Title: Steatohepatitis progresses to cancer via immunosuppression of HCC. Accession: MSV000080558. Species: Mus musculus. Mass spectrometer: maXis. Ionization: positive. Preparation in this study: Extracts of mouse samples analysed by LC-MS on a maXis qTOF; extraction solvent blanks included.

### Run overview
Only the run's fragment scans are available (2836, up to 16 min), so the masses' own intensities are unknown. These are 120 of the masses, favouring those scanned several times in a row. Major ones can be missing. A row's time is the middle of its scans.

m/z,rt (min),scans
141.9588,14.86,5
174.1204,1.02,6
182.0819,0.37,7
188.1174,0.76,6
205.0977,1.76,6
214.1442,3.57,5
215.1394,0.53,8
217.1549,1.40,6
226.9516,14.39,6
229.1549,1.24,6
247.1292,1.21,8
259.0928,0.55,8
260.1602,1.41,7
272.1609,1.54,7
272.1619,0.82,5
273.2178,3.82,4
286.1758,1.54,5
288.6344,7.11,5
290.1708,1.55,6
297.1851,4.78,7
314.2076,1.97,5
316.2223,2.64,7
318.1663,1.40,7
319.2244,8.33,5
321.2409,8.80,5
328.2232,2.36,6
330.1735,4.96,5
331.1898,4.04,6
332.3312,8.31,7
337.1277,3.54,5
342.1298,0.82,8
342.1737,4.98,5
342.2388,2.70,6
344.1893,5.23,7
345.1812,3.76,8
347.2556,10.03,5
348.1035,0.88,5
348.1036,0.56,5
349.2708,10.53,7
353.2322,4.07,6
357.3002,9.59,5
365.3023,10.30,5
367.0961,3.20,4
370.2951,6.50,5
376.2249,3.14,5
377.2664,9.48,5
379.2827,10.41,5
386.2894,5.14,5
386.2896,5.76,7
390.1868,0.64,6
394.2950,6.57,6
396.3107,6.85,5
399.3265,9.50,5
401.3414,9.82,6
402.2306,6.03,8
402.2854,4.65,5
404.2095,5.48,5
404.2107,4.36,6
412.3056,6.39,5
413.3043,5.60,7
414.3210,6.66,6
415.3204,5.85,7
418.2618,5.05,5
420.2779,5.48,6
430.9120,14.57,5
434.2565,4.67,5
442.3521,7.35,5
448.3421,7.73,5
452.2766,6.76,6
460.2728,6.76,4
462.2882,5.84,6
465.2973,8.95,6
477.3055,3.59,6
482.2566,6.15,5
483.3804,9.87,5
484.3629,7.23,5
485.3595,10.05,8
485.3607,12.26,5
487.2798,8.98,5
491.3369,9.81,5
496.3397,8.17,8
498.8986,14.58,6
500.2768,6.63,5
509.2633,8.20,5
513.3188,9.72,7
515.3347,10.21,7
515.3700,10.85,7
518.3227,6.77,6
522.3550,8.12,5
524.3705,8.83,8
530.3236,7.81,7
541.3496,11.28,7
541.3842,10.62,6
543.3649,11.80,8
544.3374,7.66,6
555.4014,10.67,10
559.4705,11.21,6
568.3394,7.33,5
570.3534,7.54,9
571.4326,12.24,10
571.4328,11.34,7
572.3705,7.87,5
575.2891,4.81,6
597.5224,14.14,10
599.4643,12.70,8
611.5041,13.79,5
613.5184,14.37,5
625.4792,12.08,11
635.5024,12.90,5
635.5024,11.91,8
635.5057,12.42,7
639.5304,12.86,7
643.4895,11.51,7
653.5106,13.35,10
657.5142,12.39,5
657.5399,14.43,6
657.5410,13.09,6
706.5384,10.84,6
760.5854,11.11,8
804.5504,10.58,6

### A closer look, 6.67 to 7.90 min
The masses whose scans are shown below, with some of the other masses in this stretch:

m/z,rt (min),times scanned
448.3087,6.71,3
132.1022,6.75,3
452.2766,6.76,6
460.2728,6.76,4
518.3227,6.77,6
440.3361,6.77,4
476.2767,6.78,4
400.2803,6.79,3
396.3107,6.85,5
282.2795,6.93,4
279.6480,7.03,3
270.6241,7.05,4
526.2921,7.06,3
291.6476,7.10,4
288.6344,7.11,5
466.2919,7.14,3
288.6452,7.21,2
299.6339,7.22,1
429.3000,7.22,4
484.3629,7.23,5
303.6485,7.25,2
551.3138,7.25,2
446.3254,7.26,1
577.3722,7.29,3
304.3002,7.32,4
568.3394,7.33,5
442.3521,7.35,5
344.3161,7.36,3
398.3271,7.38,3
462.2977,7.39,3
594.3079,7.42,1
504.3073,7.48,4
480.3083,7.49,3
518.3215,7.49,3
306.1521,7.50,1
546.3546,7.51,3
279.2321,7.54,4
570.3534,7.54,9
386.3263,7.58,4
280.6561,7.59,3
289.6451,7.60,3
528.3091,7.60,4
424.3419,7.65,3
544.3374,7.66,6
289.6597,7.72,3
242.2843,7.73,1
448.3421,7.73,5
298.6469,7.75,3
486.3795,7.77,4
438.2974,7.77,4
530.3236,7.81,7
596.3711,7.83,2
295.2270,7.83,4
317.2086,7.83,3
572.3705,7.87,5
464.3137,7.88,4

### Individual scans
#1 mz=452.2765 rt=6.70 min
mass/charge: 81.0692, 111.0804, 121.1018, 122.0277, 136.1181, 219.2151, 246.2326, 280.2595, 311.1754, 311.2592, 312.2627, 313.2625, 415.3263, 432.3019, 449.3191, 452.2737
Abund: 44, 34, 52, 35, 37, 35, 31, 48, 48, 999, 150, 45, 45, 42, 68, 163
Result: Lipid: LPE 16:1 (C21H42NO7P, [M+H]+).
Peak formulas, by exact mass:
- m/z 81.0692 C6H9+
- m/z 121.1018 C9H13+
- m/z 311.2592 C19H35O3+
- m/z 452.2737 precursor

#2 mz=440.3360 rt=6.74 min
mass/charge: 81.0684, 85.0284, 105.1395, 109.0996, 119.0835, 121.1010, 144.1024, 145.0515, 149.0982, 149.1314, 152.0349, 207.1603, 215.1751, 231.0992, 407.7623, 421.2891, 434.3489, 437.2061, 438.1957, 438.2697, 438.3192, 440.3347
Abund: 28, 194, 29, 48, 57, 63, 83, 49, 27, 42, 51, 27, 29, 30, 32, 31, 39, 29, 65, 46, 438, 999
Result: acylcarnitine; CAR 18:2;O; C25H45NO5; [M+H]+.
Peak formulas, by exact mass:
- m/z 85.0284 C4H5O2+
- m/z 121.1010 C9H13+
- m/z 144.1024 C7H14NO2+
- m/z 145.0515 C9H7NO+•
- m/z 149.1314 C11H17+
- m/z 152.0349 C7H6NO3+
- m/z 440.3347 precursor

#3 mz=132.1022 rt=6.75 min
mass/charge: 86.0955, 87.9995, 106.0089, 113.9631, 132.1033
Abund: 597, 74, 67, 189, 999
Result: Likely formula C6H13NO2 ([M+H]+, ion C6H14NO2+). Confidence 0.91. Likely class: Carboxylic acids and derivatives.
Peak formulas, by exact mass:
- m/z 86.0955 C5H12N+ (loss of CH2O2)
- m/z 132.1033 precursor

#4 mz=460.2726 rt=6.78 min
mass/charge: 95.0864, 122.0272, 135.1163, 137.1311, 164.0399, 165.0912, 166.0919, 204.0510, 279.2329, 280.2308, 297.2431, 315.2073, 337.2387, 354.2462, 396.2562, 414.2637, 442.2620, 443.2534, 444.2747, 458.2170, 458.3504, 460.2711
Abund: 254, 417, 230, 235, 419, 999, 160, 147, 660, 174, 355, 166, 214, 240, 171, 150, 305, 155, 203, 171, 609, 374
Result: Ion formula probably C23H42NO6S+. Confidence 0.59.
Peak formulas, by exact mass:
- m/z 95.0864 C7H11+
- m/z 122.0272 C3H8NO2S+
- m/z 135.1163 C10H15+
- m/z 165.0912 C10H13O2+
- m/z 204.0510 C7H10NO6+
- m/z 279.2329 C18H31O2+
- m/z 297.2431 C18H33O3+
- m/z 337.2387 C20H33O4+
- m/z 354.2462 C20H36NO2S+
- m/z 396.2562 C22H38NO3S+ (loss of CH2O2 + H2O)
- m/z 442.2620 C23H40NO5S+ (loss of H2O)
- m/z 460.2711 precursor

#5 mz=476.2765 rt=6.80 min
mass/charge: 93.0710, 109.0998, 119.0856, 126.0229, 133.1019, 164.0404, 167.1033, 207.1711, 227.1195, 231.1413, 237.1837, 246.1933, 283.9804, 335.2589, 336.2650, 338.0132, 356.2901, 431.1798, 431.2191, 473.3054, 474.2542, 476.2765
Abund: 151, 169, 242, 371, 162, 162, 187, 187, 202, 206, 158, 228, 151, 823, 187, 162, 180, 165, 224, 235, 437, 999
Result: Level 3: LPE 18:3 | C23H42NO7P | [M+H]+. The chain is known only by its carbons and double bonds.
Peak formulas, by exact mass:
- m/z 119.0856 C9H11+
- m/z 133.1019 C10H13+
- m/z 237.1837 C15H25O2+
- m/z 335.2589 C21H35O3+
- m/z 431.2191 C21H36O7P+ (loss of C2H7N)
- m/z 476.2765 precursor

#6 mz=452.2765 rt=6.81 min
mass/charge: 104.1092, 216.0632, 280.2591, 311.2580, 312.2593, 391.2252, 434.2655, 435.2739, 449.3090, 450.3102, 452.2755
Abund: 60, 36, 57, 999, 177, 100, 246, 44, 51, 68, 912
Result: LPE 16:1, C21H42NO7P, [M+H]+; lysophosphatidylethanolamine by its class-specific fragments. The chain is known only by its carbons and double bonds.
Peak formulas, by exact mass:
- m/z 311.2580 C19H35O3+
- m/z 391.2252 C19H36O6P+ (loss of C2H7NO)
- m/z 434.2655 C21H41NO6P+ (loss of H2O)
- m/z 452.2755 precursor

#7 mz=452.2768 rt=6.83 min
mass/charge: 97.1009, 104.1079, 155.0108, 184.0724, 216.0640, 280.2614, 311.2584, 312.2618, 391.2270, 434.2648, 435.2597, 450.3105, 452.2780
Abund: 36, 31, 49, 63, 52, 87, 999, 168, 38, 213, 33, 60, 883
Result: Composition C21H43NO7P+; not identified further. Confidence 1.00. Likely class: Glycerophospholipids.
Peak formulas, by exact mass:
- m/z 155.0108 C3H8O5P+
- m/z 184.0724 C5H15NO4P+
- m/z 216.0640 C5H15NO6P+
- m/z 311.2584 C19H35O3+
- m/z 434.2648 C21H41NO6P+ (loss of H2O)
- m/z 452.2780 precursor

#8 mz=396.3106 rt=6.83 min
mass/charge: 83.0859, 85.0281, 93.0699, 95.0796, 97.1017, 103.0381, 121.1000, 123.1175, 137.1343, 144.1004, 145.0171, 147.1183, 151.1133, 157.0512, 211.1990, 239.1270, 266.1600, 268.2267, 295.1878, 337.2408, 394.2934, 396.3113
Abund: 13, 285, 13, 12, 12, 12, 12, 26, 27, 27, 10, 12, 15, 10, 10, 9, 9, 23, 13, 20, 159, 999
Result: Composition C23H42NO4+; not identified further. Confidence 0.93. Likely class: Fatty Acyls.
Peak formulas, by exact mass:
- m/z 83.0859 C6H11+
- m/z 85.0281 C4H5O2+
- m/z 93.0699 C7H9+
- m/z 97.1017 C7H13+
- m/z 103.0381 C4H7O3+
- m/z 123.1175 C9H15+
- m/z 268.2267 C16H30NO2+
- m/z 396.3113 precursor

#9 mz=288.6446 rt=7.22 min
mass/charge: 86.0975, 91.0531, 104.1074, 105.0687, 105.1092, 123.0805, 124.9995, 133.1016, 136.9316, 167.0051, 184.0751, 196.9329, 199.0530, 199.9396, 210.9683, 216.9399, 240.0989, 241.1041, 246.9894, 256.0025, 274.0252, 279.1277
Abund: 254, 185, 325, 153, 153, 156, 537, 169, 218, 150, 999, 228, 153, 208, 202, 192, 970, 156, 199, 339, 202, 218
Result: Formula: undetermined. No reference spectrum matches.

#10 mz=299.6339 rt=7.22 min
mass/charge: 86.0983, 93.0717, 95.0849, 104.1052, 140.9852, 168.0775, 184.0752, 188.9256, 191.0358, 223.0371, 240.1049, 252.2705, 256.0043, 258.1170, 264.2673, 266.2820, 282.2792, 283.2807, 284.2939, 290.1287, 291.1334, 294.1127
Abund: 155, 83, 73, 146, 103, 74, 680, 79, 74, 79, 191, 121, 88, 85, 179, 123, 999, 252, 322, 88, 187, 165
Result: By mass alone: 95.0849 C7H11+. Formula: undetermined. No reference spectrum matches.

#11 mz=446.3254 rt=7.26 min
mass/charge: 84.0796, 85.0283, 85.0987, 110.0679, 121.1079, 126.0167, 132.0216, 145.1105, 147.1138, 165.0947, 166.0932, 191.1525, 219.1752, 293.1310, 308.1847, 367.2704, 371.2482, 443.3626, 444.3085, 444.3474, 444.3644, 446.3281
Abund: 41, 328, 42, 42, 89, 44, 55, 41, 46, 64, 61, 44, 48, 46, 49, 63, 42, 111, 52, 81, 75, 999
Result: Ion formula probably C27H44NO4+.

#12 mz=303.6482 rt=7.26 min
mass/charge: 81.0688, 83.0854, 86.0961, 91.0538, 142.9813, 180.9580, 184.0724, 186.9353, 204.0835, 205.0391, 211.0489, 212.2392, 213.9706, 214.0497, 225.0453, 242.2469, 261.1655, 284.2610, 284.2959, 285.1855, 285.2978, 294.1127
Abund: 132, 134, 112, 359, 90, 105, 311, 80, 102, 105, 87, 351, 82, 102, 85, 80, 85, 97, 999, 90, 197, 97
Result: By mass alone: 91.0538 C7H7+, 86.0961 C5H12N+, 83.0854 C6H11+. Often a marker: 91.0538 (benzyl or tropylium); isomers are possible. Formula: undetermined. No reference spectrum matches.

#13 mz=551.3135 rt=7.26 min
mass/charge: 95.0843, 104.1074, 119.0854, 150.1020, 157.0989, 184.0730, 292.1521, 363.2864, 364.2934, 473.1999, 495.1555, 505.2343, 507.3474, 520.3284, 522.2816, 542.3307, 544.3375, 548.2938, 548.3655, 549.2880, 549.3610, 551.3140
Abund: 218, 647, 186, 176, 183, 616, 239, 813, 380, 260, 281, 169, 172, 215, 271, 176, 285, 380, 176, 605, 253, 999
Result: By mass alone: 150.1020 C8H12N3+, 119.0854 C9H11+, 104.1074 C5H14NO+. Often a marker: 104.1074 (choline); isomers are possible. Formula: undetermined. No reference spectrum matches.

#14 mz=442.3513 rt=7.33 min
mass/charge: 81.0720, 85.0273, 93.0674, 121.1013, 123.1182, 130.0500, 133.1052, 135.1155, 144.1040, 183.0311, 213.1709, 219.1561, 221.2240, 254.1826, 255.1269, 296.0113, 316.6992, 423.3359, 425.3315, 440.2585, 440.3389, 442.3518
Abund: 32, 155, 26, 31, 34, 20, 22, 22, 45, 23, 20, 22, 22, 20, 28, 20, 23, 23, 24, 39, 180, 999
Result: Ion formula probably C25H48NO5+.

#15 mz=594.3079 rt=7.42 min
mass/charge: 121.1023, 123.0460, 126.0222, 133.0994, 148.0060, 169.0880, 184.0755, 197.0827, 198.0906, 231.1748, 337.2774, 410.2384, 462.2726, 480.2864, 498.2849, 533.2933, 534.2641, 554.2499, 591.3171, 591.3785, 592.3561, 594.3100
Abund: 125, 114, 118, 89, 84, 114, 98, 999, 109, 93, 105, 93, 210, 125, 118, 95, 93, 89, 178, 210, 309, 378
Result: Formula: undetermined. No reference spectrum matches.

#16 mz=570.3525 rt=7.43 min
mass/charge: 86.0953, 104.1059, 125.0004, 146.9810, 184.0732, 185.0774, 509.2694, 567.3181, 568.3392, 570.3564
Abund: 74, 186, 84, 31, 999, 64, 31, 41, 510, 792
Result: Likely formula C30H52NO7P ([M+H]+, ion C30H53NO7P+). Confidence 0.92. Likely class: Glycerophospholipids.
Peak formulas, by exact mass:
- m/z 125.0004 C2H6O4P+
- m/z 184.0732 C5H15NO4P+
- m/z 570.3564 precursor

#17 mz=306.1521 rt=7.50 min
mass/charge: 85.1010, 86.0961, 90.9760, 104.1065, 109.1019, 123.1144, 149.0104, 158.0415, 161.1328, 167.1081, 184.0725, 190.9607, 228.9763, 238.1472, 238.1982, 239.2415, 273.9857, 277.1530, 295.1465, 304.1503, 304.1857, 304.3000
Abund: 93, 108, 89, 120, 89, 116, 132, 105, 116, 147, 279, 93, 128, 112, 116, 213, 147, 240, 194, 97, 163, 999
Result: By mass alone: 161.1328 C12H17+, 109.1019 C8H13+, 104.1065 C5H14NO+, 86.0961 C5H12N+, 85.1010 C6H13+. Formula: undetermined. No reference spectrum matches.

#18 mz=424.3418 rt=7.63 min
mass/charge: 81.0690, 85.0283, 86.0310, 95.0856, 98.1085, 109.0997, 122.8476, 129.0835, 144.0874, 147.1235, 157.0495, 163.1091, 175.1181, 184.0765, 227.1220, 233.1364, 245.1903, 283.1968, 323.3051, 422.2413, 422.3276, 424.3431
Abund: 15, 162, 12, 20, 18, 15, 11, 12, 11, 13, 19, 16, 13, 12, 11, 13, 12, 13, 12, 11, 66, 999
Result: Composition C25H46NO4+; not identified further. Confidence 0.94. Likely class: Fatty Acyls.
Peak formulas, by exact mass:
- m/z 81.0690 C6H9+
- m/z 85.0283 C4H5O2+
- m/z 95.0856 C7H11+
- m/z 157.0495 C7H9O4+
- m/z 424.3431 precursor

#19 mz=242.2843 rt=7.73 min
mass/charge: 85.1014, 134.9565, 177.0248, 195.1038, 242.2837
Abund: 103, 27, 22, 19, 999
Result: Composition C16H36N+; not identified further. Confidence 1.00. Likely class: Organonitrogen compounds.
Peak formulas, by exact mass:
- m/z 85.1014 C6H13+
- m/z 242.2837 precursor

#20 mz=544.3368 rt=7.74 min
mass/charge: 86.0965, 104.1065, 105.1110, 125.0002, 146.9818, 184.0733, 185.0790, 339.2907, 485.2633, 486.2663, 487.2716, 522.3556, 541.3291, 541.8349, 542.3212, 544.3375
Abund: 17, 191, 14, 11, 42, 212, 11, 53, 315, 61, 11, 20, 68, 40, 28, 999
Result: Likely formula C26H52NO7P ([M+Na]+, ion C26H52NNaO7P+). Confidence 0.98. Likely class: Glycerophospholipids.
Peak formulas, by exact mass:
- m/z 86.0965 C5H12N+
- m/z 104.1065 C5H14NO+
- m/z 146.9818 C2H5NaO4P+
- m/z 339.2907 C21H39O3+
- m/z 485.2633 C23H43NaO7P+ (loss of C3H9N)
- m/z 544.3375 precursor

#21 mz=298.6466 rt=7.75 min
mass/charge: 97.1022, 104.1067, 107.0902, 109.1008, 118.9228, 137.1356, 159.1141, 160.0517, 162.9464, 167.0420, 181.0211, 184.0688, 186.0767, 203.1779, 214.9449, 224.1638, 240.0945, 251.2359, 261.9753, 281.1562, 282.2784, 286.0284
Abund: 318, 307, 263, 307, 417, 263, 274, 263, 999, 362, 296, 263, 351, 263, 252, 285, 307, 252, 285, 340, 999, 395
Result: Formula: undetermined. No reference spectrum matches.

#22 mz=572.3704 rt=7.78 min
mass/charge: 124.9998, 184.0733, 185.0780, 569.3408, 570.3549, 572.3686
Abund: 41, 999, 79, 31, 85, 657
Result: C30H54NO7P, seen as [M+H]+: LPC 22:4. The chain is known only by its carbons and double bonds. Compound class: lysophosphatidylcholine.
Peak formulas, by exact mass:
- m/z 124.9998 C2H6O4P+
- m/z 184.0733 C5H15NO4P+
- m/z 572.3686 precursor

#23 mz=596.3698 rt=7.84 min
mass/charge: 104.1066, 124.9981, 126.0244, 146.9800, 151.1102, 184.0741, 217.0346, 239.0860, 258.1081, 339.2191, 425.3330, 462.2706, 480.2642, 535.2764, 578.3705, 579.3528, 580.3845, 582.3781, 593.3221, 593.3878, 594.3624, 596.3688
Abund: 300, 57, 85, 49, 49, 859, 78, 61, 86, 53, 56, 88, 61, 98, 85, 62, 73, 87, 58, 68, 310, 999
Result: Likely the lipid LPC 24:6 (C32H54NO7P, [M+H]+). Confidence 0.75.
Peak formulas, by exact mass:
- m/z 104.1066 C5H14NO+
- m/z 184.0741 C5H15NO4P+
- m/z 239.0860 C19H11+
- m/z 480.2642 C29H39NO3P+
- m/z 596.3688 precursor

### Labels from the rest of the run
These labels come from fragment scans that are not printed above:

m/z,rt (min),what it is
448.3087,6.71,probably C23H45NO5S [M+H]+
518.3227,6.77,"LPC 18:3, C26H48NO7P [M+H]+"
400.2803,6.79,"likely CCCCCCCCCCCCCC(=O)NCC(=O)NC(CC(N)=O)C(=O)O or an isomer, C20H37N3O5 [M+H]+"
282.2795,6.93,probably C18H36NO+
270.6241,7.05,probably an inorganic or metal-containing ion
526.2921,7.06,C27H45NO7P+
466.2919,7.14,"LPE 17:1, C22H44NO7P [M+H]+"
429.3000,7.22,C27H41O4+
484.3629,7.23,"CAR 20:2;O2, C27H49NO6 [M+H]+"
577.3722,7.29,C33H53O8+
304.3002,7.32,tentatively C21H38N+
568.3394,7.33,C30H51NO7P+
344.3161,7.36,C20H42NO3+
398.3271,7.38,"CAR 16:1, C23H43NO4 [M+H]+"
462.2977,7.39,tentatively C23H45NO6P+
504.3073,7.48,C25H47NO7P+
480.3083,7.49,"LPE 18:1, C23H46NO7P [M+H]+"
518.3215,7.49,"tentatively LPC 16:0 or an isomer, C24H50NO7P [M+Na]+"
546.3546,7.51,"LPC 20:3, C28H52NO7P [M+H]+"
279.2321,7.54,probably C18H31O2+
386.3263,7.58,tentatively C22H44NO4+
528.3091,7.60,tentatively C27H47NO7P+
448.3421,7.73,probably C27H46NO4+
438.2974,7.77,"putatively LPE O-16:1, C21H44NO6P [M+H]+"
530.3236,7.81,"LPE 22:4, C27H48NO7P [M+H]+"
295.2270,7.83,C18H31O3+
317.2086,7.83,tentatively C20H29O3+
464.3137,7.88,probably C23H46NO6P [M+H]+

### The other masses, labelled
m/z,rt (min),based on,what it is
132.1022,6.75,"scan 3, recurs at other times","probably C6H13NO2 [M+H]+ (perhaps background, or a peak's tail)"
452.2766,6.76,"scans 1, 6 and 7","LPE 16:1, C21H42NO7P [M+H]+"
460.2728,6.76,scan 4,tentatively C23H42NO6S+
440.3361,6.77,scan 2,"CAR 18:2;O, C25H45NO5 [M+H]+"
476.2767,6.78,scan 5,"LPE 18:3, C23H42NO7P [M+H]+"
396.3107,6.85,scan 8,C23H42NO4+
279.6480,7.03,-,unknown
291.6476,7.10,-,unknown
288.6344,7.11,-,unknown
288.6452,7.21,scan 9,unknown
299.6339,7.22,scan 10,unknown
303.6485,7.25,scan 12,unknown
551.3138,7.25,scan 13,unknown
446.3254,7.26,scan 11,tentatively C27H44NO4+
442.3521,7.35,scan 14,tentatively C25H48NO5+
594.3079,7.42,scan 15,unknown
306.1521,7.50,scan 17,unknown
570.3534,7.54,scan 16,probably C30H52NO7P [M+H]+
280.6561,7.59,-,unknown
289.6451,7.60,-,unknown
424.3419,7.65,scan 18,C25H46NO4+
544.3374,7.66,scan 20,probably C26H52NO7P [M+Na]+
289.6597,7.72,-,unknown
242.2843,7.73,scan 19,C16H36N+
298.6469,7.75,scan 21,unknown
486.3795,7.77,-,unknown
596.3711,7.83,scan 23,"likely LPC 24:6, C32H54NO7P [M+H]+"
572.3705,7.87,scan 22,"putatively LPC 22:4, C30H54NO7P [M+H]+"